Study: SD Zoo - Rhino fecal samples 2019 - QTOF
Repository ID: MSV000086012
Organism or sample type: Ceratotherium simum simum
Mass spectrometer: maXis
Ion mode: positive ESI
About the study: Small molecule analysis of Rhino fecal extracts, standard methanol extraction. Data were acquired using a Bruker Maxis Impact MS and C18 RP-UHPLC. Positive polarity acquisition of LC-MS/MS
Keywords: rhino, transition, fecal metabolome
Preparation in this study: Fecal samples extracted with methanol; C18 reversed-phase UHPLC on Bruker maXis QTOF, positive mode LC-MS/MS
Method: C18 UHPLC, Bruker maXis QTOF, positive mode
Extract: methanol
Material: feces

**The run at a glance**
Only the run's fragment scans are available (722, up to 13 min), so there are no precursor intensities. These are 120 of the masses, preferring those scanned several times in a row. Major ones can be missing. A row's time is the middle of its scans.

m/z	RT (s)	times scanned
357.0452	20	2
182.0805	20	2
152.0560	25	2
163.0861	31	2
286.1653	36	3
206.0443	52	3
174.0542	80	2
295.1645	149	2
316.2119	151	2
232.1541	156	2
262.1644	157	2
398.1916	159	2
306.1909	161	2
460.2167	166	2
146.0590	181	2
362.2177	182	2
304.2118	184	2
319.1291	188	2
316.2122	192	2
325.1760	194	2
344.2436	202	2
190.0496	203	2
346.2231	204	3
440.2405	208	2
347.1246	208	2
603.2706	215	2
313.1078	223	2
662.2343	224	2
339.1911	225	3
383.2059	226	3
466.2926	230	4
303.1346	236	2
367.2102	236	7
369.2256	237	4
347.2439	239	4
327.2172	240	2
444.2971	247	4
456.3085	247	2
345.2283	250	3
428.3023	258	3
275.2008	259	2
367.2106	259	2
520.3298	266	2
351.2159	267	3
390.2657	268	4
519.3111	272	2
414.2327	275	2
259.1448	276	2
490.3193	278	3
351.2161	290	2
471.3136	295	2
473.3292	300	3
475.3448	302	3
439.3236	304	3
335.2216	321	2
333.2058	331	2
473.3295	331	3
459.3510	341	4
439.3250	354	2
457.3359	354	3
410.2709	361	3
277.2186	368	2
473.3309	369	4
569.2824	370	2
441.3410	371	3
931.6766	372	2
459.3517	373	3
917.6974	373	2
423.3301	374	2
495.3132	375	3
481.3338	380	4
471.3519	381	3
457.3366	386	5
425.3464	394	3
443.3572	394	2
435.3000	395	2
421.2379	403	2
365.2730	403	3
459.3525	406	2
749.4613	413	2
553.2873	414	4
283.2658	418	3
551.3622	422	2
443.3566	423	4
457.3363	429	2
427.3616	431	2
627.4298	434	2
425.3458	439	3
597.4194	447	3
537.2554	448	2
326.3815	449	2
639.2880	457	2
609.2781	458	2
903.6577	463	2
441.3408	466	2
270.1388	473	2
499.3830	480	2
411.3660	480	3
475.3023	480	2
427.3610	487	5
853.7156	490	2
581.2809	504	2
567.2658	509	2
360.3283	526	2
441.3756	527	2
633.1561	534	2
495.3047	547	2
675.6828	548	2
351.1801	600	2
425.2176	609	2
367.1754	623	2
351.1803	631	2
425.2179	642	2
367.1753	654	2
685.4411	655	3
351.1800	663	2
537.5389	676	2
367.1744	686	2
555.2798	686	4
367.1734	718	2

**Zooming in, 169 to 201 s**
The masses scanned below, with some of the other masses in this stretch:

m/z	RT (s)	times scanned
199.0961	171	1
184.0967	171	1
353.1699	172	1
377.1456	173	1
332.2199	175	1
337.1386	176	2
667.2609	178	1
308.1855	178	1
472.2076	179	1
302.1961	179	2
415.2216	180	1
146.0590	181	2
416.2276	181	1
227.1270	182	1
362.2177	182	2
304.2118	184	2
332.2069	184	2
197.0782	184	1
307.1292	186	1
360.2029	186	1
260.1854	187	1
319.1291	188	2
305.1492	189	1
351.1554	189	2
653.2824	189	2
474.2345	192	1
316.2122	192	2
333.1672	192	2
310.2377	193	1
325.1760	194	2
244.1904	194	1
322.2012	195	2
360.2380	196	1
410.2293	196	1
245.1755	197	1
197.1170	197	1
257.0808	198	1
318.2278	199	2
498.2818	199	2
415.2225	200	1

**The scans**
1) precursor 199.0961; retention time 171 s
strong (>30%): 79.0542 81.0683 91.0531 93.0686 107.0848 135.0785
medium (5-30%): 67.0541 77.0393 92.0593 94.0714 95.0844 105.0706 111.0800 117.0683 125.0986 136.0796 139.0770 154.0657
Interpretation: Ion C10H15O4+, likely [M+H]+ of C10H14O4; structure open.
Peak formulas, by exact mass: 67.0541 = C5H7+; 77.0393 = C6H5+; 79.0542 = C6H7+; 81.0683 = C6H9+; 91.0531 = C7H7+; 93.0686 = C7H9+; 95.0844 = C7H11+; 105.0706 = C8H9+ (loss of C2H6O4); 107.0848 = C8H11+ (loss of C2H4O4); 111.0800 = C7H11O+ (loss of C3H4O3); 117.0683 = C9H9+; 135.0785 = C9H11O+ (loss of CH2O2 + H2O)

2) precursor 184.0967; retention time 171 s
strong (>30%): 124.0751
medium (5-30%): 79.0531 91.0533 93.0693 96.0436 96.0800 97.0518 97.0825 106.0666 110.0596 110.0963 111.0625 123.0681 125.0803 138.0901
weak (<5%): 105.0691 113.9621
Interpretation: Ion C9H14NO3+, likely [M+H]+ of C9H13NO3; structure open.
Peak formulas, by exact mass: 79.0531 = C6H7+; 91.0533 = C7H7+ (loss of C2H7NO3); 93.0693 = C7H9+ (loss of C2H5NO3); 96.0436 = C5H6NO+ (loss of C4H8O2); 96.0800 = C6H10N+ (loss of C3H4O3); 105.0691 = C8H9+ (loss of CH5NO3); 106.0666 = C7H8N+ (loss of C2H6O3); 110.0596 = C6H8NO+ (loss of C3H6O2); 110.0963 = C7H12N+ (loss of C2H2O3); 124.0751 = C7H10NO+ (loss of C2H4O2); 138.0901 = C8H12NO+ (loss of CH2O2)

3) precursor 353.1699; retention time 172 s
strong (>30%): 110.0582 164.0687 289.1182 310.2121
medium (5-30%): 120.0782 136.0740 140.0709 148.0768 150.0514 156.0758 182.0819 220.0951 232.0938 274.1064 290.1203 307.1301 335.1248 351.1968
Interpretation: Tentative composition C20H26NaO4+. Another ion of the same compound would help confirm this. Some main peaks are unassigned, so the spectrum may be mixed.

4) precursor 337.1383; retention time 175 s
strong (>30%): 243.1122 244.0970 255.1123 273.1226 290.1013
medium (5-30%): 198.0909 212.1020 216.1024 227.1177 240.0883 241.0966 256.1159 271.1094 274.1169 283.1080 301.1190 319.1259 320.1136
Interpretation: Ion C16H21N2O6+, likely [M+H]+ of C16H20N2O6; structure open.
Peak formulas, by exact mass: 198.0909 = C13H12NO+; 216.1024 = C13H14NO2+; 227.1177 = C14H15N2O+; 241.0966 = C14H13N2O2+; 243.1122 = C14H15N2O2+ (loss of C2H6O4); 244.0970 = C14H14NO3+ (loss of C2H7NO3); 255.1123 = C15H15N2O2+; 271.1094 = C15H15N2O3+; 273.1226 = C15H17N2O3+ (loss of CH2O2 + H2O); 283.1080 = C16H15N2O3+ (loss of 3 H2O); 290.1013 = C15H16NO5+ (loss of CH5NO); 301.1190 = C16H17N2O4+ (loss of 2 H2O); 319.1259 = C16H19N2O5+ (loss of H2O); 320.1136 = C16H18NO6+ (loss of NH3)

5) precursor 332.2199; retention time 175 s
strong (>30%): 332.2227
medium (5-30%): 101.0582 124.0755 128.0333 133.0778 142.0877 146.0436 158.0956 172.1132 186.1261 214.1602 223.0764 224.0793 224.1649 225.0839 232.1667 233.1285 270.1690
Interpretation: Tentative composition C20H30NO3+. This scan alone may not settle the call.
Peak formulas, by exact mass: 101.0582 = C5H9O2+; 124.0755 = C7H10NO+; 128.0333 = C5H6NO3+; 142.0877 = C7H12NO2+; 158.0956 = C11H12N+; 172.1132 = C12H14N+; 186.1261 = C13H16N+; 214.1602 = C15H20N+; 224.1649 = C13H22NO2+; 232.1667 = C15H22NO+; 332.2227 = C20H30NO3+ precursor

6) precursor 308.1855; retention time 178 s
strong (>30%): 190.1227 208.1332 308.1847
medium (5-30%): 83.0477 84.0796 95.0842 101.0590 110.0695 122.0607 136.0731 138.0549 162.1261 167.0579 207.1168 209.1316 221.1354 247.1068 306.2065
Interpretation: Tentative composition C17H26NO4+.
Peak formulas, by exact mass: 83.0477 = C5H7O+; 84.0796 = C5H10N+; 95.0842 = C7H11+; 101.0590 = C5H9O2+; 122.0607 = C7H8NO+; 138.0549 = C7H8NO2+; 162.1261 = C11H16N+; 190.1227 = C12H16NO+; 207.1168 = C16H15+; 208.1332 = C12H18NO2+; 209.1316 = C16H17+; 308.1847 = C17H26NO4+ precursor

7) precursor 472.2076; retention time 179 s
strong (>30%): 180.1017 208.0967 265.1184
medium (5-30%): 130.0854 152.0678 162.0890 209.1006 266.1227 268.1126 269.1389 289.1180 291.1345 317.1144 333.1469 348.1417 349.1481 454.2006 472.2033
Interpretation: The ion is C24H30N3O7+.
Peak formulas, by exact mass: 130.0854 = C6H12NO2+; 162.0890 = C10H12NO+; 180.1017 = C10H14NO2+; 208.0967 = C11H14NO3+; 268.1126 = C8H18N3O7+; 269.1389 = C14H21O5+; 348.1417 = C18H22NO6+; 454.2006 = C24H28N3O6+ (loss of H2O); 472.2033 = C24H30N3O7+ precursor

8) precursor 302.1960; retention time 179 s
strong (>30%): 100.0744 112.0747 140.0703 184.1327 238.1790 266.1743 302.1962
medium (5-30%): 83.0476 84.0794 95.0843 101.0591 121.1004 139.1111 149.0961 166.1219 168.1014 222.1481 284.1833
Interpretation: Ion C15H28NO5+, likely [M+H]+ of C15H27NO5; structure open.
Peak formulas, by exact mass: 83.0476 = C5H7O+; 84.0794 = C5H10N+; 95.0843 = C7H11+; 100.0744 = C5H10NO+; 101.0591 = C5H9O2+; 112.0747 = C6H10NO+; 121.1004 = C9H13+; 139.1111 = C9H15O+; 140.0703 = C7H10NO2+; 149.0961 = C10H13O+; 166.1219 = C10H16NO+; 168.1014 = C9H14NO2+; 184.1327 = C10H18NO2+; 222.1481 = C13H20NO2+; 238.1790 = C14H24NO2+ (loss of CH2O2 + H2O); 266.1743 = C15H24NO3+ (loss of 2 H2O); 284.1833 = C15H26NO4+ (loss of H2O); 302.1962 = C15H28NO5+ precursor

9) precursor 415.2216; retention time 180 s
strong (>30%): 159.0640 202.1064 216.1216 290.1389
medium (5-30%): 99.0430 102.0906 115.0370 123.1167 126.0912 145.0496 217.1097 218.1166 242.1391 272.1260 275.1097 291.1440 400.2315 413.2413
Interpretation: Candidate ion formulas, none certain: C23H31N2O5+, score 0.34. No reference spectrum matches.

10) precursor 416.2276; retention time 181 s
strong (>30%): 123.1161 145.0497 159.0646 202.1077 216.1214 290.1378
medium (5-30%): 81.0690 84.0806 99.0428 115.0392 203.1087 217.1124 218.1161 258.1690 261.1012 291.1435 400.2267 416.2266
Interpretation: Ion C20H34NO8+, likely [M+H]+ of C20H33NO8; structure open. This scan alone may not settle the call.
Peak formulas, by exact mass: 81.0690 = C6H9+; 84.0806 = C5H10N+; 99.0428 = C5H7O2+; 115.0392 = C5H7O3+; 123.1161 = C9H15+; 145.0497 = C6H9O4+; 159.0646 = C7H11O4+; 202.1077 = C9H16NO4+; 216.1214 = C10H18NO4+; 258.1690 = C13H24NO4+
Ranked candidates for C20H33NO8 [M+H]+: COC(=O)CCC(=O)OCCN1C(C)(C)CC(OC(=O)CCC(=O)O)CC1(C)C (in silico) 10%; none of these 90%

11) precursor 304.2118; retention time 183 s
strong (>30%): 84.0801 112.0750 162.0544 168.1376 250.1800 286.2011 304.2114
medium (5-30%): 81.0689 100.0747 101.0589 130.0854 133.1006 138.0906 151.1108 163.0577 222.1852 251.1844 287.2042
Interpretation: Ion C15H30NO5+, likely [M+H]+ of C15H29NO5; structure open. Likely class: Fatty Acyls.
Peak formulas, by exact mass: 81.0689 = C6H9+; 84.0801 = C5H10N+; 100.0747 = C5H10NO+; 101.0589 = C5H9O2+; 112.0750 = C6H10NO+; 130.0854 = C6H12NO2+; 133.1006 = C10H13+; 138.0906 = C8H12NO+; 151.1108 = C10H15O+; 168.1376 = C10H18NO+; 222.1852 = C14H24NO+; 250.1800 = C15H24NO2+ (loss of 3 H2O); 286.2011 = C15H28NO4+ (loss of H2O); 304.2114 = C15H30NO5+ precursor
Ranked candidates for C15H29NO5 [M+H]+: O=C(O)CCCCCCCC(O)CNCCCCC(=O)O (in silico) 11%; none of these 89%

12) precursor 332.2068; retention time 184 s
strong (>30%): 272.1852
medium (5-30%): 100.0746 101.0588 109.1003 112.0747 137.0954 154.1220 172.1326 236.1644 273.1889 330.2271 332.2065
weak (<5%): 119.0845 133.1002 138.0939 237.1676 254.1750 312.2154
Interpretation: Ion C16H30NO6+, likely [M+H]+ of C16H29NO6; structure open.
Peak formulas, by exact mass: 100.0746 = C5H10NO+; 101.0588 = C5H9O2+; 109.1003 = C8H13+; 112.0747 = C6H10NO+; 119.0845 = C9H11+; 137.0954 = C9H13O+; 154.1220 = C9H16NO+; 172.1326 = C9H18NO2+; 236.1644 = C14H22NO2+; 272.1852 = C14H26NO4+ (loss of C2H4O2); 332.2065 = C16H30NO6+ precursor

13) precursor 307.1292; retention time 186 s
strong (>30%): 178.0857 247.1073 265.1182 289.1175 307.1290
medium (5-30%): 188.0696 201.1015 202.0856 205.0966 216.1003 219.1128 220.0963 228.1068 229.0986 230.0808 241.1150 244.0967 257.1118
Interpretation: Ion C15H19N2O5+, likely [M+H]+ of C15H18N2O5; structure open.
Peak formulas, by exact mass: 178.0857 = C10H12NO2+; 188.0696 = C11H10NO2+; 201.1015 = C12H13N2O+; 202.0856 = C12H12NO2+; 205.0966 = C11H13N2O2+; 216.1003 = C13H14NO2+ (loss of C2H5NO3); 219.1128 = C12H15N2O2+ (loss of C3H4O3); 220.0963 = C12H14NO3+ (loss of C3H5NO2); 229.0986 = C13H13N2O2+ (loss of C2H6O3); 230.0808 = C13H12NO3+ (loss of C2H7NO2); 241.1150 = C11H17N2O4+ (loss of C4H2O); 244.0967 = C14H14NO3+ (loss of CH5NO2); 247.1073 = C13H15N2O3+ (loss of C2H4O2); 257.1118 = C11H17N2O5+ (loss of C4H2); 265.1182 = C13H17N2O4+ (loss of C2H2O); 289.1175 = C15H17N2O4+ (loss of H2O); 307.1290 = C15H19N2O5+ precursor

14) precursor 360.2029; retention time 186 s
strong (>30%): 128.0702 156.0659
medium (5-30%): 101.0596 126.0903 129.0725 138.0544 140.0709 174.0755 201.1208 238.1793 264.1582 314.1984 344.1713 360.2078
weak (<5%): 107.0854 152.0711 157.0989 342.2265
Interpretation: Ion C17H30NO7+, likely [M+H]+ of C17H29NO7; structure open.
Peak formulas, by exact mass: 101.0596 = C5H9O2+; 107.0854 = C8H11+; 126.0903 = C7H12NO+; 128.0702 = C6H10NO2+; 138.0544 = C7H8NO2+; 140.0709 = C7H10NO2+; 152.0711 = C8H10NO2+; 156.0659 = C7H10NO3+; 157.0989 = C12H13+; 174.0755 = C7H12NO4+; 238.1793 = C14H24NO2+; 264.1582 = C15H22NO3+; 314.1984 = C16H28NO5+ (loss of CH2O2); 344.1713 = C16H26NO7+ (loss of CH4)

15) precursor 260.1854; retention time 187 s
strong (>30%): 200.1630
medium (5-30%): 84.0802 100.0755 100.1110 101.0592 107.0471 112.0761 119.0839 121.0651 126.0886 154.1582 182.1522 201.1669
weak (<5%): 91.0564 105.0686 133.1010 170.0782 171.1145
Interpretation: The ion is C13H26NO4+.
Peak formulas, by exact mass: 84.0802 = C5H10N+; 100.0755 = C5H10NO+; 100.1110 = C6H14N+; 101.0592 = C5H9O2+; 105.0686 = C8H9+; 107.0471 = C7H7O+; 112.0761 = C6H10NO+; 119.0839 = C9H11+; 121.0651 = C8H9O+; 133.1010 = C10H13+; 154.1582 = C10H20N+; 182.1522 = C11H20NO+ (loss of C2H6O3); 200.1630 = C11H22NO2+ (loss of C2H4O2)

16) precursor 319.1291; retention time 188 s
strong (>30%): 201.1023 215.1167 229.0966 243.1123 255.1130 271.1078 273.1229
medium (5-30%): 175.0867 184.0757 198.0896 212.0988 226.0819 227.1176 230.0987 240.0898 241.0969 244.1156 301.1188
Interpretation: Ion C16H19N2O5+, likely [M+H]+ of C16H18N2O5; structure open.
Peak formulas, by exact mass: 175.0867 = C10H11N2O+; 184.0757 = C12H10NO+; 198.0896 = C13H12NO+; 201.1023 = C12H13N2O+; 215.1167 = C13H15N2O+; 227.1176 = C14H15N2O+ (loss of C2H4O4); 229.0966 = C13H13N2O2+ (loss of C3H6O3); 241.0969 = C14H13N2O2+ (loss of C2H6O3); 243.1123 = C14H15N2O2+ (loss of C2H4O3); 255.1130 = C15H15N2O2+ (loss of CH2O2 + H2O); 271.1078 = C15H15N2O3+ (loss of CH4O2); 273.1229 = C15H17N2O3+ (loss of CH2O2); 301.1188 = C16H17N2O4+ (loss of H2O)

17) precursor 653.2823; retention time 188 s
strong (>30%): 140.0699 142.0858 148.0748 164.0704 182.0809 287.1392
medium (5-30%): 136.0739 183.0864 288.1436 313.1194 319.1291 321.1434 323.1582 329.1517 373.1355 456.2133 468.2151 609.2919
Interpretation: Tentative composition C33H41N4O10+.
Peak formulas, by exact mass: 140.0699 = C7H10NO2+; 142.0858 = C7H12NO2+; 148.0748 = C9H10NO+; 164.0704 = C9H10NO2+; 182.0809 = C9H12NO3+; 321.1434 = C16H21N2O5+; 609.2919 = C32H41N4O8+ (loss of CO2)

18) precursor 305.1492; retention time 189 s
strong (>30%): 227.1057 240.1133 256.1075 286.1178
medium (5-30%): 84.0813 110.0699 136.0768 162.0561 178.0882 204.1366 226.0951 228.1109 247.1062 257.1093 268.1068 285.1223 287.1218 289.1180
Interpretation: Tentative composition C16H21N2O4+. This scan alone may not settle the call.

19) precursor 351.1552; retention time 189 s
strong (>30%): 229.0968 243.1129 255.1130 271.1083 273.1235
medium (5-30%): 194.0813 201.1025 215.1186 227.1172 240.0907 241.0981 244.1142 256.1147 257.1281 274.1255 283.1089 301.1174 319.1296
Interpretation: Ion C17H23N2O6+, likely [M+H]+ of C17H22N2O6; structure open.
Peak formulas, by exact mass: 194.0813 = C10H12NO3+; 201.1025 = C12H13N2O+; 215.1186 = C13H15N2O+; 227.1172 = C14H15N2O+; 229.0968 = C13H13N2O2+; 241.0981 = C14H13N2O2+; 243.1129 = C14H15N2O2+; 255.1130 = C15H15N2O2+; 257.1281 = C15H17N2O2+ (loss of C2H6O4); 271.1083 = C15H15N2O3+; 273.1235 = C15H17N2O3+ (loss of C2H6O3); 283.1089 = C16H15N2O3+; 301.1174 = C16H17N2O4+; 319.1296 = C16H19N2O5+ (loss of CH4O)

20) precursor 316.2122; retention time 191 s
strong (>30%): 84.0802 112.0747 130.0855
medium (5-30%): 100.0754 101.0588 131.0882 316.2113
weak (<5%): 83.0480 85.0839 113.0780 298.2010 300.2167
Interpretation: Ion C16H30NO5+, likely [M+H]+ of C16H29NO5; structure open.
Peak formulas, by exact mass: 84.0802 = C5H10N+; 100.0754 = C5H10NO+; 101.0588 = C5H9O2+; 112.0747 = C6H10NO+; 130.0855 = C6H12NO2+; 316.2113 = C16H30NO5+ precursor

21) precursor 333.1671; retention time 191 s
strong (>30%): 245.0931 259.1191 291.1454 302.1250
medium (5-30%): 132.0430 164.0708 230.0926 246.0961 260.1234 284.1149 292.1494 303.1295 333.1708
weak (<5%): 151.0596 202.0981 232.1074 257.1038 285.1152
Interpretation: Ion C15H21N6O3+, likely [M+H]+ of C15H20N6O3; structure open.
Peak formulas, by exact mass: 132.0430 = C8H6NO+; 151.0596 = C6H7N4O+; 164.0708 = C9H10NO2+; 230.0926 = C12H12N3O2+; 245.0931 = C13H13N2O3+ (loss of C2H8N4); 259.1191 = C13H15N4O2+ (loss of C2H6N2O); 284.1149 = C14H14N5O2+; 291.1454 = C14H19N4O3+ (loss of CH2N2); 302.1250 = C14H16N5O3+ (loss of CH5N)

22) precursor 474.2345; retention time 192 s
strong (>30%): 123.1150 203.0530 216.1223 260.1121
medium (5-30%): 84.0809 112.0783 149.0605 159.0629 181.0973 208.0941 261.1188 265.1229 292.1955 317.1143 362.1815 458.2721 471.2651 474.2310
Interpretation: Fragments with one fitting formula: 84.0809 C5H10N+. No confident formula. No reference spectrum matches.

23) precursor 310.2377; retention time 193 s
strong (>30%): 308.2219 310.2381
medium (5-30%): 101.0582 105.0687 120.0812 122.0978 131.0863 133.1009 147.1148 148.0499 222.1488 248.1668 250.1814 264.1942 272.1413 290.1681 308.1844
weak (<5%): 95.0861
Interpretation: Tentative composition C18H32NO3+.
Peak formulas, by exact mass: 95.0861 = C7H11+; 101.0582 = C5H9O2+; 105.0687 = C8H9+; 120.0812 = C8H10N+; 122.0978 = C8H12N+; 131.0863 = C10H11+; 133.1009 = C10H13+; 147.1148 = C11H15+; 222.1488 = C13H20NO2+ (loss of C5H12O); 250.1814 = C15H24NO2+ (loss of C3H8O); 264.1942 = C16H26NO2+ (loss of C2H6O); 310.2381 = C18H32NO3+ precursor

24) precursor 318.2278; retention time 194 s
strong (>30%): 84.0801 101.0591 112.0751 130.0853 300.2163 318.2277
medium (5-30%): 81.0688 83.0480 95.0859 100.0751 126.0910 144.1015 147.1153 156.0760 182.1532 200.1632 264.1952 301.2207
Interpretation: Ion C16H32NO5+, likely [M+H]+ of C16H31NO5; structure open.
Peak formulas, by exact mass: 81.0688 = C6H9+; 83.0480 = C5H7O+; 84.0801 = C5H10N+; 95.0859 = C7H11+; 100.0751 = C5H10NO+; 101.0591 = C5H9O2+; 112.0751 = C6H10NO+; 126.0910 = C7H12NO+; 130.0853 = C6H12NO2+; 144.1015 = C7H14NO2+; 147.1153 = C11H15+; 182.1532 = C11H20NO+; 200.1632 = C11H22NO2+; 264.1952 = C16H26NO2+ (loss of 3 H2O); 300.2163 = C16H30NO4+ (loss of H2O); 318.2277 = C16H32NO5+ precursor

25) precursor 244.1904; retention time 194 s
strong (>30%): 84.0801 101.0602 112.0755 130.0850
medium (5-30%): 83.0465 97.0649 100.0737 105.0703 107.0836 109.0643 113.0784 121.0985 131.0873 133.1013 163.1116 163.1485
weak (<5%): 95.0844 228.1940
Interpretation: Ion C13H26NO3+, likely [M+H]+ of C13H25NO3; structure open.
Peak formulas, by exact mass: 84.0801 = C5H10N+; 95.0844 = C7H11+; 97.0649 = C6H9O+; 100.0737 = C5H10NO+; 101.0602 = C5H9O2+; 105.0703 = C8H9+; 107.0836 = C8H11+; 109.0643 = C7H9O+; 112.0755 = C6H10NO+; 130.0850 = C6H12NO2+; 133.1013 = C10H13+; 163.1116 = C11H15O+; 163.1485 = C12H19+

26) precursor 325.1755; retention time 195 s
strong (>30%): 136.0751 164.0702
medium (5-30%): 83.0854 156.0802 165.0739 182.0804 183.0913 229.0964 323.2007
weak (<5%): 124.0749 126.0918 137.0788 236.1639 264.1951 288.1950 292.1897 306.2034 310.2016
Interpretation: Tentative composition C16H25N2O5+. This scan alone may not settle the call.
Peak formulas, by exact mass: 83.0854 = C6H11+; 136.0751 = C8H10NO+; 156.0802 = C11H10N+; 164.0702 = C9H10NO2+; 182.0804 = C9H12NO3+; 229.0964 = C13H13N2O2+; 236.1639 = C14H22NO2+ (loss of C2H3NO3)

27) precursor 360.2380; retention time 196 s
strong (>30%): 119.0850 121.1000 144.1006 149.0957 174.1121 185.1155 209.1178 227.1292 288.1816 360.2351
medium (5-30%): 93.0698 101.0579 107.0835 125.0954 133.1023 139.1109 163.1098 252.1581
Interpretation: Candidate ion formulas, none certain: C18H34NO6+, score 0.62. Under C18H34NO6+: fragments: 288.1816 C14H26NO5+, 185.1155 C10H17O3+, 174.1121 C8H16NO3+, 163.1098 C11H15O+, 149.0957 C10H13O+, 144.1006 C7H14NO2+, 139.1109 C9H15O+, 133.1023 C10H13+, 125.0954 C8H13O+, 121.1000 C9H13+, 119.0850 C9H11+, 107.0835 C8H11+, 101.0579 C5H9O2+, 93.0698 C7H9+. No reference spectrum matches.

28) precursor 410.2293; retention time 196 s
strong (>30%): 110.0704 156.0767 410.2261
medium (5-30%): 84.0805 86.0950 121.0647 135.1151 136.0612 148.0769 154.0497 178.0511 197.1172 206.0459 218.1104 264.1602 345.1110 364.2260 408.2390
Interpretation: Fragments with one fitting formula: 86.0950 C5H12N+, 84.0805 C5H10N+. Candidate ion formulas, none certain: C20H32N3O6+, score 0.37; C25H32NO4+, score 0.22; C18H37NO7P+, score 0.16. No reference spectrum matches.

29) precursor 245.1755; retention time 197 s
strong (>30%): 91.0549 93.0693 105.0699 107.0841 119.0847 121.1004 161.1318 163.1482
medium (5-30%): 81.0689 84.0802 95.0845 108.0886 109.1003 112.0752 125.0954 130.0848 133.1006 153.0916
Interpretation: Fragments with one fitting formula: 84.0802 C5H10N+. Candidate ion formulas, none certain: C14H21N4+, score 0.28. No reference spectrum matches.

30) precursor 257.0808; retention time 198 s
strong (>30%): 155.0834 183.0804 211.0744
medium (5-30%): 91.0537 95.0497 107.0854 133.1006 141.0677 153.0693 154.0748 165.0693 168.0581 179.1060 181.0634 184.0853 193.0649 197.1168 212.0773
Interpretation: Ion C15H13O4+, likely [M+H]+ of C15H12O4; structure open.
Peak formulas, by exact mass: 91.0537 = C7H7+; 95.0497 = C6H7O+; 141.0677 = C11H9+; 153.0693 = C12H9+; 155.0834 = C12H11+; 165.0693 = C13H9+ (loss of C2H4O4); 181.0634 = C13H9O+ (loss of C2H4O3); 183.0804 = C13H11O+ (loss of C2H2O3); 193.0649 = C14H9O+ (loss of CH2O2 + H2O); 211.0744 = C14H11O2+ (loss of CH2O2)
Ranked candidates for C15H12O4 [M+H]+: 2-pyrano[4,3-c]chromen-9-ylpropanoic acid, CC(C(=O)O)c1ccc2c(c1)C1=COC=CC1=CO2 17%; 2-dibenzo-p-dioxin-2-ylpropanoic acid, CC(C(=O)O)c1ccc2c(c1)Oc1ccccc1O2 4%; none of these 79%

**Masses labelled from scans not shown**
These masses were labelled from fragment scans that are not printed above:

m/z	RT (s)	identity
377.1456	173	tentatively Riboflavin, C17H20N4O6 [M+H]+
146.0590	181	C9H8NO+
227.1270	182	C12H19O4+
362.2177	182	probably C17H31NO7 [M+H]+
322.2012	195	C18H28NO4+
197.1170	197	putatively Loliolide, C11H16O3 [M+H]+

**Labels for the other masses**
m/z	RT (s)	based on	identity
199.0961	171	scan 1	probably C10H14O4 [M+H]+
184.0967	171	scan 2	probably C9H13NO3 [M+H]+
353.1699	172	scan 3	tentatively C20H26NaO4+ (the spectrum may be mixed)
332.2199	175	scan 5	tentatively C20H30NO3+
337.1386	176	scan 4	probably C16H20N2O6 [M+H]+
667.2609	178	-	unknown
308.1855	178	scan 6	tentatively C17H26NO4+
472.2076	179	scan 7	C24H30N3O7+
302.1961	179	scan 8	probably C15H27NO5 [M+H]+
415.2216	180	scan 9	unknown
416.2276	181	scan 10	probably C20H33NO8 [M+H]+
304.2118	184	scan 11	probably C15H29NO5 [M+H]+
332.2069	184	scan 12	probably C16H29NO6 [M+H]+
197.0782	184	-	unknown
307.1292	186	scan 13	probably C15H18N2O5 [M+H]+
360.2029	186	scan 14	probably C17H29NO7 [M+H]+
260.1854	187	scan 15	C13H26NO4+
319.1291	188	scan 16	probably C16H18N2O5 [M+H]+
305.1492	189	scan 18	tentatively C16H21N2O4+
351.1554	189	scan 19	probably C17H22N2O6 [M+H]+
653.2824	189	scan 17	tentatively C33H41N4O10+
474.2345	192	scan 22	unknown
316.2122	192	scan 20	probably C16H29NO5 [M+H]+
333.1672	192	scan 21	probably C15H20N6O3 [M+H]+
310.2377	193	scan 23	tentatively C18H32NO3+
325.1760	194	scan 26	tentatively C16H25N2O5+
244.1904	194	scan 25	probably C13H25NO3 [M+H]+
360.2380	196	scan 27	unknown
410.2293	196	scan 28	unknown
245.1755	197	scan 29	unknown
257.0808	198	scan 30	probably C15H12O4 [M+H]+
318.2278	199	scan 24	probably C16H31NO5 [M+H]+
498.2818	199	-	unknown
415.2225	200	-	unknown